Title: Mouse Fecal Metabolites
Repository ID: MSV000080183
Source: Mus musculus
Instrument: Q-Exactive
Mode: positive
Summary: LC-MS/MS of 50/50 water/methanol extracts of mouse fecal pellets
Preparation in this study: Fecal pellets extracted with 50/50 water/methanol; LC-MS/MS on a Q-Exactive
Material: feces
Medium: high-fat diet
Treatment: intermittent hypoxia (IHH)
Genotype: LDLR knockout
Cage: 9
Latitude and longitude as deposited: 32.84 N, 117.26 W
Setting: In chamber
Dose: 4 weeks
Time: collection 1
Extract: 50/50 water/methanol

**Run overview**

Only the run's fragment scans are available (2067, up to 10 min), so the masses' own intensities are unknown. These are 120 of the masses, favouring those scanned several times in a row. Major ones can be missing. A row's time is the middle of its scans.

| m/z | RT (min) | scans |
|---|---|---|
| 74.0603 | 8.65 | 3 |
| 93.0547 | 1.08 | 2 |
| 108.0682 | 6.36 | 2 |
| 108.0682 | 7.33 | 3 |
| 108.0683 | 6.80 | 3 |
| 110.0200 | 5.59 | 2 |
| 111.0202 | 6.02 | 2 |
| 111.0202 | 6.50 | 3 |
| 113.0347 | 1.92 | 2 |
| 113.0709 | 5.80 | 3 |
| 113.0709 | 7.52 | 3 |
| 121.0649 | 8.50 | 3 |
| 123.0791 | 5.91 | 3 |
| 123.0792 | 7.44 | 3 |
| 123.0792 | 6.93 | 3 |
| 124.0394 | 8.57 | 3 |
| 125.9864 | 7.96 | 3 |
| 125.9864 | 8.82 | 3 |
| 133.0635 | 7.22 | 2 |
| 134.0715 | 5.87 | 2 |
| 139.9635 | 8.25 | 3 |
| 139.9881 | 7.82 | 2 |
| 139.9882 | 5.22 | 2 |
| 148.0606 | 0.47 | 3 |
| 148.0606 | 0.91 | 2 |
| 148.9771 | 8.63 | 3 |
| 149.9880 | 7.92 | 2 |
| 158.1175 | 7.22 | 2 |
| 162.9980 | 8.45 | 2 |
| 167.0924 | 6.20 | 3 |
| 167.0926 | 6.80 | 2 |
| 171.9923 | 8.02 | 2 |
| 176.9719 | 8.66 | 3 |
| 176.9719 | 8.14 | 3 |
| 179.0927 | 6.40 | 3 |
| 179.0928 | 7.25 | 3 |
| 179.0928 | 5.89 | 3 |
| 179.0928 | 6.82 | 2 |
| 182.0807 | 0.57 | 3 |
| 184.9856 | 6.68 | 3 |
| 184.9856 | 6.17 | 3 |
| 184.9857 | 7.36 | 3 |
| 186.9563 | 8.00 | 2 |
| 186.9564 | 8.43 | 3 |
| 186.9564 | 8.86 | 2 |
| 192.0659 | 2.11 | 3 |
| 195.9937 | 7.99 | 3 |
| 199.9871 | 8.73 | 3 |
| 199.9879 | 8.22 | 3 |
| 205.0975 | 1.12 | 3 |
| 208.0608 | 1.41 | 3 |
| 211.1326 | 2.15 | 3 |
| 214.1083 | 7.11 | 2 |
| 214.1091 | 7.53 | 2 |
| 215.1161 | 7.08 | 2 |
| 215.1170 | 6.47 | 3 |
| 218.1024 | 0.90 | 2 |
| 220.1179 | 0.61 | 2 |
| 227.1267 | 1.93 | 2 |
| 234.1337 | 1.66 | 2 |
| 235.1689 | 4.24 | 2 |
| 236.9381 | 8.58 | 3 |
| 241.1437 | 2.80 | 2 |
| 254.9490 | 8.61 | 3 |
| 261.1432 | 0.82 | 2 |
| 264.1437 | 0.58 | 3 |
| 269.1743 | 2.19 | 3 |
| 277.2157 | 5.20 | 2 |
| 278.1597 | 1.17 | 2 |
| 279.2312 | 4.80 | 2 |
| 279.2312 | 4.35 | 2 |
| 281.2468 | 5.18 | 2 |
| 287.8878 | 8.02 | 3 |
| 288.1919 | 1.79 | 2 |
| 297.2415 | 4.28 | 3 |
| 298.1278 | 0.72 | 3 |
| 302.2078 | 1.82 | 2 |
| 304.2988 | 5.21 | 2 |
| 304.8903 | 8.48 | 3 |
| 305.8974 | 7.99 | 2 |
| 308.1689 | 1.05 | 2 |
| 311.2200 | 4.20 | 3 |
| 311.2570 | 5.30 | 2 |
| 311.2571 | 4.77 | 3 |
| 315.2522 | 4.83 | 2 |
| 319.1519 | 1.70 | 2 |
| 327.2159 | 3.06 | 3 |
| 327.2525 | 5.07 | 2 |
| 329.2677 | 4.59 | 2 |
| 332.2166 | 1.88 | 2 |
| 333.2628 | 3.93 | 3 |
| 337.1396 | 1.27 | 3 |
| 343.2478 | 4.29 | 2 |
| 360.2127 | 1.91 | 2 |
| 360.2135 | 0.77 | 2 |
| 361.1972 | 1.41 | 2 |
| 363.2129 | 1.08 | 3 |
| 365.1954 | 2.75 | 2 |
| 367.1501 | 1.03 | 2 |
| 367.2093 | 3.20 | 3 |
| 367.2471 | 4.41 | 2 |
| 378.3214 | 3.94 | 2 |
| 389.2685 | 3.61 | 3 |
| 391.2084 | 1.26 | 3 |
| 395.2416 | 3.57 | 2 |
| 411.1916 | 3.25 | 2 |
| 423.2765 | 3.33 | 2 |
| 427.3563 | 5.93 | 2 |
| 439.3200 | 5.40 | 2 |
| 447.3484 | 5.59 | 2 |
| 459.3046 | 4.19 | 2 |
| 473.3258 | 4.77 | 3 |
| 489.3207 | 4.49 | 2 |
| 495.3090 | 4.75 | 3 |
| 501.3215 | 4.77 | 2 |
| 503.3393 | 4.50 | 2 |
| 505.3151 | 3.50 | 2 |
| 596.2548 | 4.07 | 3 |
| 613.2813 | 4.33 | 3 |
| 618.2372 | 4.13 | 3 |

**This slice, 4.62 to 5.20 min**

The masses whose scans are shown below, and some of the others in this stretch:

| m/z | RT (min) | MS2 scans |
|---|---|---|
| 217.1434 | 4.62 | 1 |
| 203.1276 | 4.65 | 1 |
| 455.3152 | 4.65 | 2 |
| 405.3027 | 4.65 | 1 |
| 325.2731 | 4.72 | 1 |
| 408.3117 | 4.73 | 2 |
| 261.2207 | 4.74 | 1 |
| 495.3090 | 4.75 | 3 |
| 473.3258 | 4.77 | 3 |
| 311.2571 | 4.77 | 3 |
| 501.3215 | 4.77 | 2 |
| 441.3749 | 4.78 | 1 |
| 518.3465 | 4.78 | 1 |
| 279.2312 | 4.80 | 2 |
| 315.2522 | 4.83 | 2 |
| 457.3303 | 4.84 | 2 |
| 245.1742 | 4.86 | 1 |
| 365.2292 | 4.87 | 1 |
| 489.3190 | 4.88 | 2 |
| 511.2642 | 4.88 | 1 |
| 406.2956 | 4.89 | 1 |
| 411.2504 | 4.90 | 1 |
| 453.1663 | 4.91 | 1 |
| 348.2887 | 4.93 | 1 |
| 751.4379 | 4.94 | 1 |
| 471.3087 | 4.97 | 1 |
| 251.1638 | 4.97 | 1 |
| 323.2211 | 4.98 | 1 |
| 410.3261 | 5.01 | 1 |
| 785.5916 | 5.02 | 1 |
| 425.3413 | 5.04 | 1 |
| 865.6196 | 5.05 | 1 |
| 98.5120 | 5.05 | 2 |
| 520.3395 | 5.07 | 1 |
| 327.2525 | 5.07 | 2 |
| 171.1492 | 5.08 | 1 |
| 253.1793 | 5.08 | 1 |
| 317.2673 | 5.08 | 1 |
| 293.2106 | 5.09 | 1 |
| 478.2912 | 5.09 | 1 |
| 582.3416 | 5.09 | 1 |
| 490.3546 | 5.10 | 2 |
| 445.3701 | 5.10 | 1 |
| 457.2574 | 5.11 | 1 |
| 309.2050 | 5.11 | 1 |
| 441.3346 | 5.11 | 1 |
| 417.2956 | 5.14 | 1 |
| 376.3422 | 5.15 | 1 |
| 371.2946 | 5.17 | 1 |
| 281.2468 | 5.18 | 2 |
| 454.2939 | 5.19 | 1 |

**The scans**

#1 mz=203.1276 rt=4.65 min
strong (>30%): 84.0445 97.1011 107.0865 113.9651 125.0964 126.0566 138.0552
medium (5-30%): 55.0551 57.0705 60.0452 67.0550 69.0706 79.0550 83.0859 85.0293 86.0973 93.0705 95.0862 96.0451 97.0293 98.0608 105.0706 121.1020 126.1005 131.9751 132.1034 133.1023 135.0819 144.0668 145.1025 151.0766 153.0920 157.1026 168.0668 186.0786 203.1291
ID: Fragments with one fitting formula: 97.1011 C7H13+, 95.0862 C7H11+, 86.0973 C5H12N+, 85.0293 C4H5O2+, 83.0859 C6H11+, 69.0706 C5H9+, 67.0550 C5H7+, 57.0705 C4H9+, 55.0551 C4H7+. Often a marker: 86.0973 (leucine or isoleucine immonium); isomers are possible.

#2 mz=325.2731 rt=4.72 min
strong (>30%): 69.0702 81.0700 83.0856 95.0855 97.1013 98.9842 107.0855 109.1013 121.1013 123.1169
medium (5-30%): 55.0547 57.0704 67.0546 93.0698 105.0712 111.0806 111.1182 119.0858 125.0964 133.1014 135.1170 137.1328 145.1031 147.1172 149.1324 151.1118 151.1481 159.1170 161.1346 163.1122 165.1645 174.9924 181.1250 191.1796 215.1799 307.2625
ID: Composition C20H37O3+; not identified further.
Assigned peaks: 55.0547 C4H7+; 57.0704 C4H9+; 67.0546 C5H7+; 69.0702 C5H9+; 81.0700 C6H9+; 83.0856 C6H11+; 93.0698 C7H9+; 95.0855 C7H11+; 97.1013 C7H13+; 105.0712 C8H9+; 107.0855 C8H11+; 109.1013 C8H13+; 111.0806 C7H11O+; 111.1182 C8H15+; 119.0858 C9H11+; 121.1013 C9H13+; 123.1169 C9H15+; 125.0964 C8H13O+; 133.1014 C10H13+; 135.1170 C10H15+; 137.1328 C10H17+; 147.1172 C11H15+; 149.1324 C11H17+; 151.1118 C10H15O+; 151.1481 C11H19+; 159.1170 C12H15+; 163.1122 C11H15O+; 165.1645 C12H21+; 191.1796 C14H23+; 307.2625 C20H35O2+ loss of H2O

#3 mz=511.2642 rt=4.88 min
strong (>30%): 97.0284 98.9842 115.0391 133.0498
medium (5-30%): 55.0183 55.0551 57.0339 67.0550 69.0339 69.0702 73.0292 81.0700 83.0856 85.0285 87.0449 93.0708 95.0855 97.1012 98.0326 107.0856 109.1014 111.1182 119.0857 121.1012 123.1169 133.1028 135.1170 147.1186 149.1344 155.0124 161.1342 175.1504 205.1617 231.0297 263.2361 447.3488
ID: Fragments with one fitting formula: 135.1170 C10H15+, 123.1169 C9H15+, 121.1012 C9H13+, 119.0857 C9H11+, 115.0391 C5H7O3+, 109.1014 C8H13+, 107.0856 C8H11+, 97.1012 C7H13+, 95.0855 C7H11+, 93.0708 C7H9+, 87.0449 C4H7O2+, 85.0285 C4H5O2+, 83.0856 C6H11+, 81.0700 C6H9+, 73.0292 C3H5O2+, 69.0702 C5H9+, 67.0550 C5H7+, 57.0339 C3H5O+, 55.0551 C4H7+, 55.0183 C3H3O+. Tentative formulas, best first: C28H40NaO7+, score 0.09.

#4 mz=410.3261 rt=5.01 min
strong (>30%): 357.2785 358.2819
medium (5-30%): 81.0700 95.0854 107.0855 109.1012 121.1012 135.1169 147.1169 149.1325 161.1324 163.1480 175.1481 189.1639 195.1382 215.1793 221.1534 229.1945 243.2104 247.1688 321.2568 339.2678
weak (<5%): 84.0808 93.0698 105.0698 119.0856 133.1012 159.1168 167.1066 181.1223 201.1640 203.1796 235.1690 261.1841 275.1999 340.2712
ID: [M+NH4]+ of Deoxycholic acid (C24H40O4); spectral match. CC(CCC(=O)O)C1CCC2C3CCC4CC(O)CCC4(C)C3CC(O)C12C The spectrum does not separate it from ChenoDeoxyCholic acid (CC(CCC(=O)O)C1CCC2C3C(O)CC4CC(O)CCC4(C)C3CCC12C).
Assigned peaks: 81.0700 C6H9+; 93.0698 C7H9+; 95.0854 C7H11+; 105.0698 C8H9+; 107.0855 C8H11+; 109.1012 C8H13+; 119.0856 C9H11+; 121.1012 C9H13+; 133.1012 C10H13+; 135.1169 C10H15+; 147.1169 C11H15+; 149.1325 C11H17+; 159.1168 C12H15+; 161.1324 C12H17+; 163.1480 C12H19+; 175.1481 C13H19+; 181.1223 C11H17O2+; 189.1639 C14H21+; 195.1382 C12H19O2+; 201.1640 C15H21+; 215.1793 C16H23+; 221.1534 C14H21O2+; 321.2568 C24H33+; 339.2678 C24H35O+; 357.2785 C24H37O2+ loss of 2 H2O + NH3

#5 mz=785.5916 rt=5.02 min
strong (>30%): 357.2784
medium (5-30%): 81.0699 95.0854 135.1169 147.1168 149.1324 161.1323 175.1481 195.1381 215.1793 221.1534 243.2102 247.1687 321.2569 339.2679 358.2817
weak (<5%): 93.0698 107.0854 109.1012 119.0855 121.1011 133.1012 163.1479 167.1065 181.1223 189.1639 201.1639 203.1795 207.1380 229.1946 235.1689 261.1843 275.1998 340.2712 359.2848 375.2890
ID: Comes out with scan 4, and together they fit one molecule, C24H40O4, as [M+NH4]+ there and [2M+H]+ here. The ion is then C48H81O8+.
Assigned peaks: 81.0699 C6H9+; 95.0854 C7H11+; 109.1012 C8H13+; 121.1011 C9H13+; 135.1169 C10H15+; 147.1168 C11H15+; 149.1324 C11H17+; 161.1323 C12H17+; 163.1479 C12H19+; 175.1481 C13H19+; 189.1639 C14H21+; 195.1381 C12H19O2+; 215.1793 C16H23+; 221.1534 C14H21O2+; 229.1946 C17H25+; 243.2102 C18H27+; 247.1687 C16H23O2+; 321.2569 C24H33+; 339.2679 C24H35O+; 357.2784 C24H37O2+

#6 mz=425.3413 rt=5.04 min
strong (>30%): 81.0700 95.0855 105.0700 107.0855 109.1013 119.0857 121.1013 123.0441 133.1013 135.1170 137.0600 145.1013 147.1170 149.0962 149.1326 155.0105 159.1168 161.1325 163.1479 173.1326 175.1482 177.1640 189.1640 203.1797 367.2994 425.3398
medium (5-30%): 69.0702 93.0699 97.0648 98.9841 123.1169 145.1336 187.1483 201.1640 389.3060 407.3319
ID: Composition C29H45O2+; not identified further.
Assigned peaks: 69.0702 C5H9+; 81.0700 C6H9+; 93.0699 C7H9+; 95.0855 C7H11+; 97.0648 C6H9O+; 105.0700 C8H9+; 107.0855 C8H11+; 109.1013 C8H13+; 119.0857 C9H11+; 121.1013 C9H13+; 123.0441 C7H7O2+; 123.1169 C9H15+; 133.1013 C10H13+; 135.1170 C10H15+; 137.0600 C8H9O2+; 145.1013 C11H13+; 147.1170 C11H15+; 149.0962 C10H13O+; 149.1326 C11H17+; 159.1168 C12H15+; 161.1325 C12H17+; 163.1479 C12H19+; 173.1326 C13H17+; 175.1482 C13H19+; 177.1640 C13H21+; 187.1483 C14H19+; 189.1640 C14H21+; 201.1640 C15H21+; 203.1797 C15H23+; 367.2994 C26H39O+ loss of C3H6O; 407.3319 C29H43O+ loss of H2O; 425.3398 precursor

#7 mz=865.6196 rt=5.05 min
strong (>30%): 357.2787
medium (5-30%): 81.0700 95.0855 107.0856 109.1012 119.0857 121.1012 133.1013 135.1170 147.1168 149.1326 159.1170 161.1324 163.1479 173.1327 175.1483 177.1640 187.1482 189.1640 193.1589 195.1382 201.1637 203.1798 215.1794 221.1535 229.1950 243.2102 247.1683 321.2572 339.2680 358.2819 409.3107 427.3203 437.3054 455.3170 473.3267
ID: Tentative composition C50H86N2NaO8+. Another ion of the same compound would help confirm this.
Assigned peaks: 81.0700 C6H9+; 95.0855 C7H11+; 107.0856 C8H11+; 109.1012 C8H13+; 119.0857 C9H11+; 121.1012 C9H13+; 133.1013 C10H13+; 135.1170 C10H15+; 147.1168 C11H15+; 149.1326 C11H17+; 159.1170 C12H15+; 161.1324 C12H17+; 163.1479 C12H19+; 173.1327 C13H17+; 175.1483 C13H19+; 177.1640 C13H21+; 187.1482 C14H19+; 189.1640 C14H21+; 193.1589 C13H21O+; 195.1382 C12H19O2+; 201.1637 C15H21+; 203.1798 C15H23+; 215.1794 C16H23+; 221.1535 C14H21O2+; 229.1950 C17H25+

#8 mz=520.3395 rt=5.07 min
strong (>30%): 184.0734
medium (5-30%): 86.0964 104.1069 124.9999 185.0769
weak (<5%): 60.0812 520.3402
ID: Lipid: LPC 18:2 (C26H50NO7P, [M+H]+).
Assigned peaks: 86.0964 C5H12N+; 104.1069 C5H14NO+; 124.9999 C2H6O4P+; 184.0734 C5H15NO4P+; 520.3402 precursor

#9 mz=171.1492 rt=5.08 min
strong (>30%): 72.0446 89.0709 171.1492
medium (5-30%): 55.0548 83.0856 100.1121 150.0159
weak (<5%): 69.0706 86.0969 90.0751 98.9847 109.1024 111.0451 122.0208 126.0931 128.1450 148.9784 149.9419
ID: C9H19N2O+; most likely C9H18N2O as [M+H]+. No structure assigned.
Possible structures for C9H18N2O [M+H]+ (probability): 3-Cyclohexyl-1,1-dimethylurea, CN(C)C(=O)NC1CCCCC1 16%; not listed 84%
Assigned peaks: 55.0548 C4H7+; 72.0446 C3H6NO+ loss of C6H13N; 83.0856 C6H11+ loss of C3H8N2O; 89.0709 C3H9N2O+ loss of C6H10; 100.1121 C6H14N+ loss of C3H5NO; 109.1024 C8H13+ loss of CH6N2O; 171.1492 precursor

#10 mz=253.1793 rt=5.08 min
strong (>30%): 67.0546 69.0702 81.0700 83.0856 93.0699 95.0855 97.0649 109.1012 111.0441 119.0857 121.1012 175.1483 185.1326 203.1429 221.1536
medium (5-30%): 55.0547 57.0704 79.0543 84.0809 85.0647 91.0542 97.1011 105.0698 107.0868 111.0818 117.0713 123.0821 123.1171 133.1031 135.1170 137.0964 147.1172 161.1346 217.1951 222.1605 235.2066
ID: Mass differences fit CH4O to 221.1536. Fragments with one fitting formula: 147.1172 C11H15+, 135.1170 C10H15+, 123.1171 C9H15+, 121.1012 C9H13+, 119.0857 C9H11+, 111.0818 C7H11O+, 109.1012 C8H13+, 107.0868 C8H11+, 105.0698 C8H9+, 97.1011 C7H13+, 95.0855 C7H11+, 93.0699 C7H9+, 91.0542 C7H7+, 83.0856 C6H11+, 81.0700 C6H9+, 79.0543 C6H7+, 69.0702 C5H9+, 67.0546 C5H7+, 57.0704 C4H9+, 55.0547 C4H7+. Often a marker: 91.0542 (benzyl or tropylium); isomers are possible.

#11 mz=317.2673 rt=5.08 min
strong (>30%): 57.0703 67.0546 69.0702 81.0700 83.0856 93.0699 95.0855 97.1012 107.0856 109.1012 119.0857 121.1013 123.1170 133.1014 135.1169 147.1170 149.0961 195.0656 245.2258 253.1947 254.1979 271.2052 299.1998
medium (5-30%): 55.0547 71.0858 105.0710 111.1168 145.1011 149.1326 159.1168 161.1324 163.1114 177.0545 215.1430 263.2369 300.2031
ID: Likely 9,10-Dihydroxystearic acid, CCCCCCCCC(O)C(O)CCCCCCCC(=O)O or a close isomer (C18H36O4, [M+H]+).
Assigned peaks: 55.0547 C4H7+; 57.0703 C4H9+; 67.0546 C5H7+; 69.0702 C5H9+; 71.0858 C5H11+; 81.0700 C6H9+; 83.0856 C6H11+; 93.0699 C7H9+; 95.0855 C7H11+; 97.1012 C7H13+; 105.0710 C8H9+; 107.0856 C8H11+; 109.1012 C8H13+; 111.1168 C8H15+; 119.0857 C9H11+; 121.1013 C9H13+; 123.1170 C9H15+; 133.1014 C10H13+; 135.1169 C10H15+; 145.1011 C11H13+; 147.1170 C11H15+; 149.0961 C10H13O+; 149.1326 C11H17+; 159.1168 C12H15+; 161.1324 C12H17+; 163.1114 C11H15O+; 245.2258 C18H29+; 263.2369 C18H31O+ loss of 3 H2O

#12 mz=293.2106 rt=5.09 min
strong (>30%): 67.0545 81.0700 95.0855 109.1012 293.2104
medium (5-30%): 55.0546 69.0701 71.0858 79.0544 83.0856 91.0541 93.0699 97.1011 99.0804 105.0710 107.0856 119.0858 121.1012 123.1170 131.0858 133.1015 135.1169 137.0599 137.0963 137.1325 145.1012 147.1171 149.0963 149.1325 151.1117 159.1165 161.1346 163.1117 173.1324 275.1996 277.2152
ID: Composition C18H29O3+; not identified further. Likely class: Fatty Acyls.
Assigned peaks: 55.0546 C4H7+; 67.0545 C5H7+; 69.0701 C5H9+; 71.0858 C5H11+; 79.0544 C6H7+; 81.0700 C6H9+; 83.0856 C6H11+; 91.0541 C7H7+; 93.0699 C7H9+; 95.0855 C7H11+; 97.1011 C7H13+; 99.0804 C6H11O+; 105.0710 C8H9+; 107.0856 C8H11+; 109.1012 C8H13+; 119.0858 C9H11+; 121.1012 C9H13+; 123.1170 C9H15+; 131.0858 C10H11+; 133.1015 C10H13+; 135.1169 C10H15+; 137.0599 C8H9O2+; 137.0963 C9H13O+; 137.1325 C10H17+; 145.1012 C11H13+; 147.1171 C11H15+; 149.0963 C10H13O+; 149.1325 C11H17+; 151.1117 C10H15O+; 159.1165 C12H15+; 163.1117 C11H15O+; 173.1324 C13H17+; 275.1996 C18H27O2+ loss of H2O; 293.2104 precursor

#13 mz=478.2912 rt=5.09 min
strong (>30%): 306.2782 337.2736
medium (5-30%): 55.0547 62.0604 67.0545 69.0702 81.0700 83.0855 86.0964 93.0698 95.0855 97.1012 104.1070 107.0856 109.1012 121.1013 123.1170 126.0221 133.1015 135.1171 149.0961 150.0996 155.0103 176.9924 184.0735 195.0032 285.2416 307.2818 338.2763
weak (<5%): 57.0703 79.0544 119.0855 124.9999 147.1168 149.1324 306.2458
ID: Composition C23H45NO7P+; not identified further.
Assigned peaks: 55.0547 C4H7+; 57.0703 C4H9+; 62.0604 C2H8NO+; 67.0545 C5H7+; 69.0702 C5H9+; 79.0544 C6H7+; 81.0700 C6H9+; 83.0855 C6H11+; 86.0964 C5H12N+; 93.0698 C7H9+; 95.0855 C7H11+; 97.1012 C7H13+; 104.1070 C5H14NO+; 107.0856 C8H11+; 109.1012 C8H13+; 119.0855 C9H11+; 121.1013 C9H13+; 123.1170 C9H15+; 124.9999 C2H6O4P+; 133.1015 C10H13+; 135.1171 C10H15+; 147.1168 C11H15+; 149.0961 C10H13O+; 149.1324 C11H17+; 155.0103 C3H8O5P+; 184.0735 C5H15NO4P+; 285.2416 C17H33O3+; 306.2782 C20H36NO+; 337.2736 C21H37O3+

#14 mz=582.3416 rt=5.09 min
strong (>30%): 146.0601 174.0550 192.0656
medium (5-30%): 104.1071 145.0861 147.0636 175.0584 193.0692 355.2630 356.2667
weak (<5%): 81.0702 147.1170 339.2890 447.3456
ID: C34H48NO7+; most likely C34H47NO7 as [M+H]+. No structure assigned. This scan alone may not settle the call.
Possible structures for C34H47NO7 [M+H]+ (probability): CC(CCC(=O)O)C1CCC2C3C(O)CC4CC(OC(=O)CC5C(=O)Nc6ccccc65)CCC4(C)C3CC(O)C12C (in silico) 15%; not listed 85%
Assigned peaks: 104.1071 C5H14NO+; 145.0861 C7H13O3+; 146.0601 C9H8NO+; 174.0550 C10H8NO2+; 192.0656 C10H10NO3+; 355.2630 C24H35O2+

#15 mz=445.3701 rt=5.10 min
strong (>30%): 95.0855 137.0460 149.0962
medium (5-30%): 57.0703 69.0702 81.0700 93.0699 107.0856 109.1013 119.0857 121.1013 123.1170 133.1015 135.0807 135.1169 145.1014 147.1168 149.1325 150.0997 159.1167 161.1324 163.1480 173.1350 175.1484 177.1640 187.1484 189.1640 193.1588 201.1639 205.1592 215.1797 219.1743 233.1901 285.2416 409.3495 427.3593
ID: Composition C29H49O3+; not identified further. Another ion of the same compound would help confirm this.
Assigned peaks: 57.0703 C4H9+; 69.0702 C5H9+; 81.0700 C6H9+; 93.0699 C7H9+; 95.0855 C7H11+; 107.0856 C8H11+; 109.1013 C8H13+; 119.0857 C9H11+; 121.1013 C9H13+; 123.1170 C9H15+; 133.1015 C10H13+; 135.0807 C9H11O+; 135.1169 C10H15+; 145.1014 C11H13+; 147.1168 C11H15+; 149.0962 C10H13O+; 149.1325 C11H17+; 159.1167 C12H15+; 161.1324 C12H17+; 163.1480 C12H19+; 175.1484 C13H19+; 177.1640 C13H21+; 187.1484 C14H19+; 189.1640 C14H21+; 193.1588 C13H21O+; 201.1639 C15H21+; 205.1592 C14H21O+; 215.1797 C16H23+; 219.1743 C15H23O+; 233.1901 C16H25O+; 285.2416 C17H33O3+; 409.3495 C29H45O+ loss of 2 H2O; 427.3593 C29H47O2+ loss of H2O

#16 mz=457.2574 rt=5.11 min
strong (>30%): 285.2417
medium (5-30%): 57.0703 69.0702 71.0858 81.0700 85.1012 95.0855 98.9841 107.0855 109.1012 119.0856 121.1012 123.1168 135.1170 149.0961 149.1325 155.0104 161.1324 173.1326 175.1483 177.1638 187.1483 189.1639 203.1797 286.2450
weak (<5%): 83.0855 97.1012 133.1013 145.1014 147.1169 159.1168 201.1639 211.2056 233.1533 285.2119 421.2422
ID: Tentatively the lipid LPG 14:0 (C20H41O9P, [M+H]+).
Assigned peaks: 57.0703 C4H9+; 69.0702 C5H9+; 71.0858 C5H11+; 81.0700 C6H9+; 85.1012 C6H13+; 95.0855 C7H11+; 97.1012 C7H13+; 98.9841 H4O4P+; 107.0855 C8H11+; 109.1012 C8H13+; 119.0856 C9H11+; 121.1012 C9H13+; 123.1168 C9H15+; 133.1013 C10H13+; 135.1170 C10H15+; 145.1014 C11H13+; 147.1169 C11H15+; 149.0961 C10H13O+; 149.1325 C11H17+; 155.0104 C3H8O5P+; 159.1168 C12H15+; 161.1324 C12H17+; 173.1326 C13H17+; 175.1483 C13H19+; 177.1638 C13H21+; 187.1483 C14H19+; 189.1639 C14H21+; 201.1639 C15H21+; 203.1797 C15H23+; 211.2056 C14H27O+; 285.2417 C17H33O3+

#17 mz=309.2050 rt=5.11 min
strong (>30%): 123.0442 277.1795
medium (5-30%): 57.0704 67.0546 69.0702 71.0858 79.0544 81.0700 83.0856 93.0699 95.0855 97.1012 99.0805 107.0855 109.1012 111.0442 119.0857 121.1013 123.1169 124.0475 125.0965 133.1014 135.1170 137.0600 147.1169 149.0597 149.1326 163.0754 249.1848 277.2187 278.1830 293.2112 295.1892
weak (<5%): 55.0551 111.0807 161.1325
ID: Composition C18H29O4+; not identified further.
Assigned peaks: 55.0551 C4H7+; 57.0704 C4H9+; 67.0546 C5H7+; 69.0702 C5H9+; 71.0858 C5H11+; 79.0544 C6H7+; 81.0700 C6H9+; 83.0856 C6H11+; 93.0699 C7H9+; 95.0855 C7H11+; 97.1012 C7H13+; 99.0805 C6H11O+; 107.0855 C8H11+; 109.1012 C8H13+; 111.0442 C6H7O2+; 111.0807 C7H11O+; 119.0857 C9H11+; 121.1013 C9H13+; 123.0442 C7H7O2+; 123.1169 C9H15+; 125.0965 C8H13O+; 133.1014 C10H13+; 135.1170 C10H15+; 137.0600 C8H9O2+; 147.1169 C11H15+; 149.0597 C9H9O2+; 149.1326 C11H17+; 161.1325 C12H17+; 163.0754 C10H11O2+; 249.1848 C16H25O2+ loss of C2H4O2; 277.1795 C17H25O3+ loss of CH4O; 295.1892 C17H27O4+ loss of CH2

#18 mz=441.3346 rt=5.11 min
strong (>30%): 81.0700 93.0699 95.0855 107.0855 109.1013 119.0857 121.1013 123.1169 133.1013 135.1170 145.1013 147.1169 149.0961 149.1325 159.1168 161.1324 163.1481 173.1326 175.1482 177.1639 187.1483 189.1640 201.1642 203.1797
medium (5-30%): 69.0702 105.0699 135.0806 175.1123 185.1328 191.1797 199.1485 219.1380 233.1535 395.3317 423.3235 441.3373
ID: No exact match. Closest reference: Obeticholic acid, CCC1C(O)C2C3CCC(C(C)CCC(=O)O)C3(C)CCC2C2(C)CCC(O)CC12 ([M+H-2H2O]+ 385.3101), shifted by +56.0262 (+C3H4O). (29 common, 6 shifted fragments) Ion formula C29H45O3+. The scaffold is a hypothesis.
Assigned peaks: 81.0700 C6H9+; 93.0699 C7H9+; 95.0855 C7H11+; 105.0699 C8H9+; 107.0855 C8H11+; 109.1013 C8H13+; 119.0857 C9H11+; 121.1013 C9H13+; 123.1169 C9H15+; 133.1013 C10H13+; 135.0806 C9H11O+; 135.1170 C10H15+; 145.1013 C11H13+; 147.1169 C11H15+; 149.0961 C10H13O+; 149.1325 C11H17+; 159.1168 C12H15+; 161.1324 C12H17+; 163.1481 C12H19+; 173.1326 C13H17+; 175.1123 C12H15O+; 175.1482 C13H19+; 177.1639 C13H21+; 185.1328 C14H17+; 187.1483 C14H19+; 189.1640 C14H21+; 191.1797 C14H23+; 201.1642 C15H21+; 203.1797 C15H23+; 219.1380 C14H19O2+; 233.1535 C15H21O2+; 441.3373 precursor

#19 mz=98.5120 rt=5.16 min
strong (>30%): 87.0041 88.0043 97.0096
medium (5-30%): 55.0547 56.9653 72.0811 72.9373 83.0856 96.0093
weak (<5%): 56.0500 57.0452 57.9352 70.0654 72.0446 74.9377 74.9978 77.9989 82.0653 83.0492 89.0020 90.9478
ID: Unknown.

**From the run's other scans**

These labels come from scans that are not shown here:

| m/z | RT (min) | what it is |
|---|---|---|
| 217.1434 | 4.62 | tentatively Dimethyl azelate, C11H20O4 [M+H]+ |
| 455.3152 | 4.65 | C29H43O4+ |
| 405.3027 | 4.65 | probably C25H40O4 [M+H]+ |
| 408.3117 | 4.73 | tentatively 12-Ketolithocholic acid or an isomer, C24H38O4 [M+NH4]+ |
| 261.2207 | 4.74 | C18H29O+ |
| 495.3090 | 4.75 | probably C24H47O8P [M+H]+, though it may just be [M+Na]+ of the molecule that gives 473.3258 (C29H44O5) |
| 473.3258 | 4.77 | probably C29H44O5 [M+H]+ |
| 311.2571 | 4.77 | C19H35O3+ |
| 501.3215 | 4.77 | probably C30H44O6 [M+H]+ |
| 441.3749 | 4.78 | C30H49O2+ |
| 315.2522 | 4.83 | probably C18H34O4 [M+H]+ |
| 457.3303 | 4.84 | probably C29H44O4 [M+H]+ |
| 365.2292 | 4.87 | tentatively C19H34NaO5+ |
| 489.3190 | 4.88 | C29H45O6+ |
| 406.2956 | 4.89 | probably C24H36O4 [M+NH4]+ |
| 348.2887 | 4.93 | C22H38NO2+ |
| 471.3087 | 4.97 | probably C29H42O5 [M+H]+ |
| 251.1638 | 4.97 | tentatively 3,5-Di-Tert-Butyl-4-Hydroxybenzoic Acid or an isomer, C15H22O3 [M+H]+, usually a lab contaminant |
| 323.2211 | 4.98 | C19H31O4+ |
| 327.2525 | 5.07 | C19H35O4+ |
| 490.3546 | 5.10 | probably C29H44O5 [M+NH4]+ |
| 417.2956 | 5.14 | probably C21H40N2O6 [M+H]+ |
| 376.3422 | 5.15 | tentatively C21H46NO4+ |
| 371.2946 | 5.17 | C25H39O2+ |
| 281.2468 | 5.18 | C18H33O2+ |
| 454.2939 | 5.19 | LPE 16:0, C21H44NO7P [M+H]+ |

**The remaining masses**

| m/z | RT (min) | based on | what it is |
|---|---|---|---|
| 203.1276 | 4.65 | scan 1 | unknown |
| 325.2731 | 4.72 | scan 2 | C20H37O3+ |
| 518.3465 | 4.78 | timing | probably [M+NH4]+ of the molecule that gives 501.3215 (C30H44O6) |
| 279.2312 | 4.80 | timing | probably [M+H-2H2O]+ of the molecule that gives 315.2522 (C18H34O4) |
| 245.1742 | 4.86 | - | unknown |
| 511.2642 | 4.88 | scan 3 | unknown |
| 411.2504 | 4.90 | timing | probably [M+Na]+ of the molecule that gives 406.2956 (C24H36O4) |
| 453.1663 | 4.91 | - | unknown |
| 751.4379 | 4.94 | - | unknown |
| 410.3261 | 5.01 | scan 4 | putatively Deoxycholic acid or an isomer, C24H40O4 [M+NH4]+ |
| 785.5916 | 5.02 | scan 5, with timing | probably [2M+H]+ of the molecule that gives 410.3261 (putatively Deoxycholic acid or an isomer) |
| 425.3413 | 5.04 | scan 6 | C29H45O2+ |
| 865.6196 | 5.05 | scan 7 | tentatively C50H86N2NaO8+ |
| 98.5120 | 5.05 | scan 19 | unknown |
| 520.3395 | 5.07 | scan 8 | LPC 18:2, C26H50NO7P [M+H]+ |
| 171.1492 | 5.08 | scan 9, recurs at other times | probably C9H18N2O [M+H]+ (perhaps background, or a peak's tail) |
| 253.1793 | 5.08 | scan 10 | unknown |
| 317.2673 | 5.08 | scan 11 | likely 9,10-Dihydroxystearic acid or an isomer, C18H36O4 [M+H]+ |
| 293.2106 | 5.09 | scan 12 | C18H29O3+ |
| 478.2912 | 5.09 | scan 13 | C23H45NO7P+ |
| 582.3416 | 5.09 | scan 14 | probably C34H47NO7 [M+H]+ |
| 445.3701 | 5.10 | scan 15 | probably C29H49O3+ |
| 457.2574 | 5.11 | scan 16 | tentatively LPG 14:0, C20H41O9P [M+H]+ |
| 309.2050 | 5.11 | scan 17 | C18H29O4+ |
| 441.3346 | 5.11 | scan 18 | C29H45O3+ |

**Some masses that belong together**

- At 4.77 min, 2 masses probably come from one molecule, C30H44O6: 501.3215 [M+H]+ and 518.3465 [M+NH4]+.
- At 4.83 min, 2 masses probably come from one molecule, C18H34O4: 315.2522 [M+H]+ and 279.2312 [M+H-2H2O]+.
- At 4.89 min, 2 masses probably come from one molecule, C24H36O4: 406.2956 [M+NH4]+ and 411.2504 [M+Na]+.
- At 5.01 min, 2 masses probably come from one molecule, putatively Deoxycholic acid or an isomer (C24H40O4): 410.3261 [M+NH4]+ and 785.5916 [2M+H]+.